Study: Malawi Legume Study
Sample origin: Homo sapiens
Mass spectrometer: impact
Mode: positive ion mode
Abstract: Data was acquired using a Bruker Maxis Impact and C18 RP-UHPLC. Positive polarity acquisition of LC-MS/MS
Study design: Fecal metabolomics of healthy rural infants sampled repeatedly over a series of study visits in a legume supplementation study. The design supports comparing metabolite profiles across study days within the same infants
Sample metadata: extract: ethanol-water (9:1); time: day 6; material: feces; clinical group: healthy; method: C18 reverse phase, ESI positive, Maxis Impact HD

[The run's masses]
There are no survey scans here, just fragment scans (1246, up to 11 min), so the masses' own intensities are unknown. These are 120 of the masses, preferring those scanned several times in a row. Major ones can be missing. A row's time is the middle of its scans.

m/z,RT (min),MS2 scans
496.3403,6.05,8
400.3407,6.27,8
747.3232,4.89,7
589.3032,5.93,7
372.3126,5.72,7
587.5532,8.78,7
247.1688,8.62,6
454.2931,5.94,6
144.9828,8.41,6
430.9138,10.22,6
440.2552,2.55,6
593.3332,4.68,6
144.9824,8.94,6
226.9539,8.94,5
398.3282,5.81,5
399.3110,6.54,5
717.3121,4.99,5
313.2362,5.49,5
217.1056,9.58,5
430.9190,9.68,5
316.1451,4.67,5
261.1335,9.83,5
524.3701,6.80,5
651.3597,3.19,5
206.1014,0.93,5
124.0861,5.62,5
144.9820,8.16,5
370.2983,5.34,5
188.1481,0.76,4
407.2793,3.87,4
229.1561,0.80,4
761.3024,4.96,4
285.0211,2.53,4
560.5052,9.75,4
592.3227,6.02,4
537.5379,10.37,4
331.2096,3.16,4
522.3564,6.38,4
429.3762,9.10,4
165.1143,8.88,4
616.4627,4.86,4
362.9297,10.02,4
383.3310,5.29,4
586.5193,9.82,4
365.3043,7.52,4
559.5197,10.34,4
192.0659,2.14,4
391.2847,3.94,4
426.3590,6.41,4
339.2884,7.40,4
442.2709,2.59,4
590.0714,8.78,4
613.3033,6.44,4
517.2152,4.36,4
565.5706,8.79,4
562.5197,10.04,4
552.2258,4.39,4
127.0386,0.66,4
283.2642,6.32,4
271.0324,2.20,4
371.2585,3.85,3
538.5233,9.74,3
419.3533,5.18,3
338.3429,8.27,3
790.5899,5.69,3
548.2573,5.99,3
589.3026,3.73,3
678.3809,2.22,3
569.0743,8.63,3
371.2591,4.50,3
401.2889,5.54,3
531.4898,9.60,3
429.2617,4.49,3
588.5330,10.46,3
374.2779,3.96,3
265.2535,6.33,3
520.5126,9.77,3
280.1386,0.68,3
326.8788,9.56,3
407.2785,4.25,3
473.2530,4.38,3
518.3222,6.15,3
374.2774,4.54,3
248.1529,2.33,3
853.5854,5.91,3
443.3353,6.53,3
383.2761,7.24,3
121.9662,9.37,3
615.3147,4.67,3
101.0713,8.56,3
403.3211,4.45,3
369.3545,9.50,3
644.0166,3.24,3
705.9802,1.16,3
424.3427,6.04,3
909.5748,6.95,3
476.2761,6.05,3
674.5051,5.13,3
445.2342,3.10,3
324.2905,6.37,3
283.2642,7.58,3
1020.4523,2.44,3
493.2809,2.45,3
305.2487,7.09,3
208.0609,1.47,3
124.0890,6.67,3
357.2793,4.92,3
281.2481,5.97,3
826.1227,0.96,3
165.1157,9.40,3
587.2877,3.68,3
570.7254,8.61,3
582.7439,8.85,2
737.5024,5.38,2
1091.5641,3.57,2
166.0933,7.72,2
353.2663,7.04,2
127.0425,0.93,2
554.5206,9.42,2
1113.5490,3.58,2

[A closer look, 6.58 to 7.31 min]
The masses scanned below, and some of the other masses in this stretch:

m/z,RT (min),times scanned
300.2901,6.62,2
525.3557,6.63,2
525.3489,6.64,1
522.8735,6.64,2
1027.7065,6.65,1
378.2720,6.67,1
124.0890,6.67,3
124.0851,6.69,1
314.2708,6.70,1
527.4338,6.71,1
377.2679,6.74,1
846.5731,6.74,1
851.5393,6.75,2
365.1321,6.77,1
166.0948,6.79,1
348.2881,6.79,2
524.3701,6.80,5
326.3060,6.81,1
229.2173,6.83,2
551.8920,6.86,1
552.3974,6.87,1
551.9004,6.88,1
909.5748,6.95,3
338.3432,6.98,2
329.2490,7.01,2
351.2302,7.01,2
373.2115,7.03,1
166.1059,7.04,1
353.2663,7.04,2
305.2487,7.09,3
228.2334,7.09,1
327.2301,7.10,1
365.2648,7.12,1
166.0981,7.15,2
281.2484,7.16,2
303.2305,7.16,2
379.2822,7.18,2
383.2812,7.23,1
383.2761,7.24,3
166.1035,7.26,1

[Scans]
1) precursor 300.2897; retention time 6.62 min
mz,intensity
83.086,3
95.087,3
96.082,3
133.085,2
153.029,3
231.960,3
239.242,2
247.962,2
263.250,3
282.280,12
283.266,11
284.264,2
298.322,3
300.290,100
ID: C18H38NO2+; most likely C18H37NO2 as [M+H]+. No structure assigned.

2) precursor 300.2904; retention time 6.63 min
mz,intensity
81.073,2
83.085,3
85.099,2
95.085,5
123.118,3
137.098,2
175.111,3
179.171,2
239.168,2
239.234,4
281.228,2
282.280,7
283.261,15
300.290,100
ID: Tentatively Palmitoylethanolamide, CCCCCCCCCCCCCCCC(=O)NCCO or a related isomer (C18H37NO2, [M+H]+). Confidence 0.69.
Ranked candidates for C18H37NO2 [M+H]+:
  Palmitoylethanolamide, CCCCCCCCCCCCCCCC(=O)NCCO 26%
  N-(3-hydroxypropyl)pentadecanamide, CCCCCCCCCCCCCCC(=O)NCCCO 7%
  something else 67%
Assigned peaks:
  83.085: C6H11+
  95.085: C7H11+
  123.118: C9H15+
  282.280: C18H36NO+ (H2O lost)
  283.261: C18H35O2+ (NH3 lost)
  300.290: C18H38NO2+ precursor

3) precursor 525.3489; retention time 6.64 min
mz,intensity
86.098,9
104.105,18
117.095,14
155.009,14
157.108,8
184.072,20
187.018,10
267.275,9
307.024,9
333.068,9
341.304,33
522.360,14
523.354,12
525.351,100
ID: Unassigned.

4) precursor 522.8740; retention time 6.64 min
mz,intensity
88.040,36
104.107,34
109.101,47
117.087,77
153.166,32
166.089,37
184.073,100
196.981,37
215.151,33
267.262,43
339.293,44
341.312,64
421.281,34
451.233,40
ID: Small ions: 109.101 C8H13+, 104.107 C5H14NO+, 88.040 C3H6NO2+. Commonly read as 104.107 (choline), though other structures fit.

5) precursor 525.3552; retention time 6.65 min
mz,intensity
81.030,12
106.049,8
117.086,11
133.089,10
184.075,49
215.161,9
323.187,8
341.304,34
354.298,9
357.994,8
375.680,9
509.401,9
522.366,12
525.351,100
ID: Small ions: 106.049 C3H8NO3+.

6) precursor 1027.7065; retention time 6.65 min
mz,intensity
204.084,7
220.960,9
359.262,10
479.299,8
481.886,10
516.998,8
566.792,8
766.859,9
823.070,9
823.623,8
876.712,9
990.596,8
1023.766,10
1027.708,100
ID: Ion formula probably C51H104NaO18+. Another ion of the same compound would help confirm this.

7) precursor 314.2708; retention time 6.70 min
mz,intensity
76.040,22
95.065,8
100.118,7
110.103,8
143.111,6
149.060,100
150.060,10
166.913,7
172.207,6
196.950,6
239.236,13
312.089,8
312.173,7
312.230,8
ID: Ion formula probably C18H36NO3+.

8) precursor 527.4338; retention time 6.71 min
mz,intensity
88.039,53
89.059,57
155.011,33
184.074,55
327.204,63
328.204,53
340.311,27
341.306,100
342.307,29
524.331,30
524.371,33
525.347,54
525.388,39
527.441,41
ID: Small ions: 89.059 C4H9O2+, 88.039 C3H6NO2+. Commonly read as 89.059 (polyethylene glycol unit), though other structures fit.

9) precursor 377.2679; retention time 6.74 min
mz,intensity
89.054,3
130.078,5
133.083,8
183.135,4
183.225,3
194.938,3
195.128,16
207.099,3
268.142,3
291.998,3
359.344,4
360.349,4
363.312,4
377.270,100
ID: Ion formula probably C23H37O4+. This scan alone may not settle the call.

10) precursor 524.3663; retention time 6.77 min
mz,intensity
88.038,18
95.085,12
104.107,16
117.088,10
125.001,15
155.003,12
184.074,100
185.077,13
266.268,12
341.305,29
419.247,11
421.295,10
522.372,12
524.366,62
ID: Small ions: 104.107 C5H14NO+. Commonly read as 104.107 (choline), though other structures fit.

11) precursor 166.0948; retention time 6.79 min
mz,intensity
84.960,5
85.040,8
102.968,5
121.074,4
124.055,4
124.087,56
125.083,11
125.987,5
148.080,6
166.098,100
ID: C8H12N3O+; most likely C8H11N3O as [M+H]+. No structure assigned. Confidence 0.82.
Assigned peaks:
  85.040: C3H5N2O+ (C5H7N lost)
  124.087: C6H10N3+ (C2H2O lost)
  166.098: C8H12N3O+ precursor

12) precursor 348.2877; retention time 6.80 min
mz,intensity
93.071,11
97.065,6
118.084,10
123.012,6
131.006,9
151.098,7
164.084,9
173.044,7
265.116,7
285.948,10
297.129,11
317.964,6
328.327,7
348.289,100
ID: Ion formula probably C22H38NO2+. This scan alone may not settle the call.

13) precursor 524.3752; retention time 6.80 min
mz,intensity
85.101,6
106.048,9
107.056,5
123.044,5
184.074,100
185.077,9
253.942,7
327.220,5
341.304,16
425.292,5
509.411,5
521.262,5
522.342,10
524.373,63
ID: Ion formula probably C26H55NO7P+. Confidence 0.78. Likely class: Glycerophospholipids.
Assigned peaks:
  85.101: C6H13+
  123.044: C7H7O2+
  184.074: C5H15NO4P+
  341.304: C21H41O3+
  524.373: C26H55NO7P+ precursor

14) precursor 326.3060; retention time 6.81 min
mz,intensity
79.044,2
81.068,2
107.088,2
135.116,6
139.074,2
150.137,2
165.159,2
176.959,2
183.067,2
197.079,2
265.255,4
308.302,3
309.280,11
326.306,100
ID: C20H40NO2+; most likely C20H39NO2 as [M+H]+. No structure assigned.

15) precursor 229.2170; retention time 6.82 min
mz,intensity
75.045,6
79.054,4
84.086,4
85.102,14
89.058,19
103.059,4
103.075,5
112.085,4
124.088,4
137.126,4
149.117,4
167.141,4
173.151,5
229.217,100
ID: The ion is C14H29O2+.

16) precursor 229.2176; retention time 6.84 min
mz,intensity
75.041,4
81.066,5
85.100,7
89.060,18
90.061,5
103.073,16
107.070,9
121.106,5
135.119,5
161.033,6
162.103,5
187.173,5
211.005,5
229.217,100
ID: C14H29O2+; most likely C14H28O2 as [M+H]+. No structure assigned.

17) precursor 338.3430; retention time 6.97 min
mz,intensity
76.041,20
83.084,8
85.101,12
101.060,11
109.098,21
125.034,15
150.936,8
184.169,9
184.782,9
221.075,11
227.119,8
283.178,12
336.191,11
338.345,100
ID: Ion formula probably C22H44NO+. This scan alone may not settle the call.

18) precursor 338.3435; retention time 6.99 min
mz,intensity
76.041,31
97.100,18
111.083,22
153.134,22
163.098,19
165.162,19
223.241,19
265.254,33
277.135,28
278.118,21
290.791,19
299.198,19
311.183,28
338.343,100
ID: Ion formula probably C22H44NO+. This scan alone may not settle the call.

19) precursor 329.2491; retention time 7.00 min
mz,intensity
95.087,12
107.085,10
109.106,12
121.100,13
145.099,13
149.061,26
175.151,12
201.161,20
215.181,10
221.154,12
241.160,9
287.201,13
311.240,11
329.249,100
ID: Ion formula probably C22H33O2+.

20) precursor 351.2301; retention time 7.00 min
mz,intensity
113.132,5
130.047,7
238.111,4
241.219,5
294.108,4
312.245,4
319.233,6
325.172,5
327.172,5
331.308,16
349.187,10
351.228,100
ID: The ion is C22H32NaO2+. Another ion of the same compound would help confirm this.

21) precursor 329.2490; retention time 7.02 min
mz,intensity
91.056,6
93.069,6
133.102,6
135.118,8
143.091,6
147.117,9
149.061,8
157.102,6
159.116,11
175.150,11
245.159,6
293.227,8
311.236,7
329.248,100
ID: The ion is C22H33O2+.

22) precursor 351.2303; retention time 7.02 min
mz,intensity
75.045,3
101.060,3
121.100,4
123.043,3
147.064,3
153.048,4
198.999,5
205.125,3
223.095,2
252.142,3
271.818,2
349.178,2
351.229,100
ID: The ion is C22H32NaO2+. Another ion of the same compound would help confirm this.

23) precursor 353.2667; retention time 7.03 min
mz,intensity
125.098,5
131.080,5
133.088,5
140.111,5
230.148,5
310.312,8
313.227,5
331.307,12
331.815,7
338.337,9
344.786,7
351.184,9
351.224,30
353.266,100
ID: Ion formula probably C21H37O4+. This scan alone may not settle the call.

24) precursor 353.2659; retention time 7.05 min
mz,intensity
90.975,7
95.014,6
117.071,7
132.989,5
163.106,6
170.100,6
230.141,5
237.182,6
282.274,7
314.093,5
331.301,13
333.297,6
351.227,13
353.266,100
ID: Ion formula probably C21H37O4+. This scan alone may not settle the call.

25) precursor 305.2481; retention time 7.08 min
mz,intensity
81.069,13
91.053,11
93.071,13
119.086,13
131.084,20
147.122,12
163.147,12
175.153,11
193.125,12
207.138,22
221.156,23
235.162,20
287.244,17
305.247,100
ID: The ion is C20H33O2+.

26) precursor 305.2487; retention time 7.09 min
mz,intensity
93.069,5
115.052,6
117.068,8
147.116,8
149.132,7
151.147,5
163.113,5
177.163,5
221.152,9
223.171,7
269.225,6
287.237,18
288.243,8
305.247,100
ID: A weak lead: FA 20:4, C20H32O2, [M+H]+.

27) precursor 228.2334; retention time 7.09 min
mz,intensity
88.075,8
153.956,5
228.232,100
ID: Ion formula probably C14H30NO+. This scan alone may not settle the call. Confidence 0.73.
Assigned peaks:
  88.075: C4H10NO+
  228.232: C14H30NO+ precursor

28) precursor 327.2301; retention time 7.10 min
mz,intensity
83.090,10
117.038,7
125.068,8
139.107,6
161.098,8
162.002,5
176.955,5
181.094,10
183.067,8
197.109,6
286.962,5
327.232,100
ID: Elutes with scan 26, and together they fit one molecule, C20H32O2, as [M+H]+ there and [M+Na]+ here. So this ion is probably C20H32NaO2+.

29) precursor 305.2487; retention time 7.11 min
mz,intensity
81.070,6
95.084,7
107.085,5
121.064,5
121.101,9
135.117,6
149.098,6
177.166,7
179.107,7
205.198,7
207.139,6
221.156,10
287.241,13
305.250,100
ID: The ion is C20H33O2+. Confidence 1.00.
Assigned peaks:
  81.070: C6H9+
  95.084: C7H11+
  107.085: C8H11+
  121.064: C8H9O+
  121.101: C9H13+
  135.117: C10H15+
  179.107: C11H15O2+
  207.139: C13H19O2+ (C7H14 lost)
  305.250: C20H33O2+ precursor

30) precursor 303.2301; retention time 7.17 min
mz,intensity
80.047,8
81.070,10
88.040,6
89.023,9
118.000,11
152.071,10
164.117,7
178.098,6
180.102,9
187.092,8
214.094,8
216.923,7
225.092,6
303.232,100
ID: Ion formula probably C20H31O2+. This scan alone may not settle the call.

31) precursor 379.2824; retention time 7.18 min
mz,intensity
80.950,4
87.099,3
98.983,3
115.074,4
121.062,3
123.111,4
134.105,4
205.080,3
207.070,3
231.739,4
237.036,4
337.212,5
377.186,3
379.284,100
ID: Ion formula probably C23H39O4+. This scan alone may not settle the call.

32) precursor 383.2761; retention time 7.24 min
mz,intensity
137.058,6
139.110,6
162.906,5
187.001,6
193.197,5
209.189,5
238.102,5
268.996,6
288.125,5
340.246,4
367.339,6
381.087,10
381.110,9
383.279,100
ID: Ion formula probably C22H39O5+. This scan alone may not settle the call.

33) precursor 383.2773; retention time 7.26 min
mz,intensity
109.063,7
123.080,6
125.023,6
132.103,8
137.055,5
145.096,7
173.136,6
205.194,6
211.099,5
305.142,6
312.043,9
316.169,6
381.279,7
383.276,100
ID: Ion formula probably C22H39O5+. This scan alone may not settle the call.

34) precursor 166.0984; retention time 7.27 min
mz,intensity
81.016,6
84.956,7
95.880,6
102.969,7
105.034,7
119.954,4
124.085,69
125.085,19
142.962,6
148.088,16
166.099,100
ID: Ion formula probably C8H12N3O+. This scan alone may not settle the call.

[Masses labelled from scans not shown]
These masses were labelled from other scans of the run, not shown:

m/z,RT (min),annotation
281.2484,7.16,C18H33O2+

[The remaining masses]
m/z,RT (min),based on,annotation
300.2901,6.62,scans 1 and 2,"tentatively Palmitoylethanolamide or an isomer, C18H37NO2 [M+H]+"
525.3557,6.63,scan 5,unknown
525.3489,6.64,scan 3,unknown
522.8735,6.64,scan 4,unknown
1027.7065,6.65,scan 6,tentatively C51H104NaO18+
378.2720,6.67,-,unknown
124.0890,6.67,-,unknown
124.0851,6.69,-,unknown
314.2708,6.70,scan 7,tentatively C18H36NO3+
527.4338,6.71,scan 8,unknown
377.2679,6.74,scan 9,tentatively C23H37O4+
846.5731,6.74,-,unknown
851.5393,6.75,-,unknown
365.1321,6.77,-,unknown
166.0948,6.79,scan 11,probably C8H11N3O [M+H]+
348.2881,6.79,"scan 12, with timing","tentatively C22H38NO2+, though it may just be [M+Na]+ of the molecule that gives 326.3060 (C20H39NO2)"
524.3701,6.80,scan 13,tentatively C26H55NO7P+
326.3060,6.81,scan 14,probably C20H39NO2 [M+H]+
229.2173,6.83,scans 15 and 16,probably C14H28O2 [M+H]+
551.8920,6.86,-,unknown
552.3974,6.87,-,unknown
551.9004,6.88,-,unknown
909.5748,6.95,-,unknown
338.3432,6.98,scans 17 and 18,tentatively C22H44NO+
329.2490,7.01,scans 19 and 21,tentatively C22H33O2+
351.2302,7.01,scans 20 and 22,probably C22H32NaO2+
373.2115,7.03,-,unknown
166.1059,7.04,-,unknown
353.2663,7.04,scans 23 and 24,tentatively C21H37O4+
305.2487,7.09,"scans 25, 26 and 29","tentatively FA 20:4, C20H32O2 [M+H]+"
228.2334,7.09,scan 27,tentatively C14H30NO+
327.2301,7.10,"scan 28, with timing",probably [M+Na]+ of the molecule that gives 305.2487 (tentatively FA 20:4)
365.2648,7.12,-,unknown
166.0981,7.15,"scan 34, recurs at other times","tentatively C8H12N3O+ (perhaps background, or a peak's tail)"
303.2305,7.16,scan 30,tentatively C20H31O2+
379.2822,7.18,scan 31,tentatively C23H39O4+
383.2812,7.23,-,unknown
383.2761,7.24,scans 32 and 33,tentatively C22H39O5+
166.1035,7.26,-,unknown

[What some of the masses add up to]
- At 7.09 min, 2 masses probably come from one molecule, tentatively FA 20:4 (C20H32O2): 305.2487 [M+H]+ and 327.2301 [M+Na]+.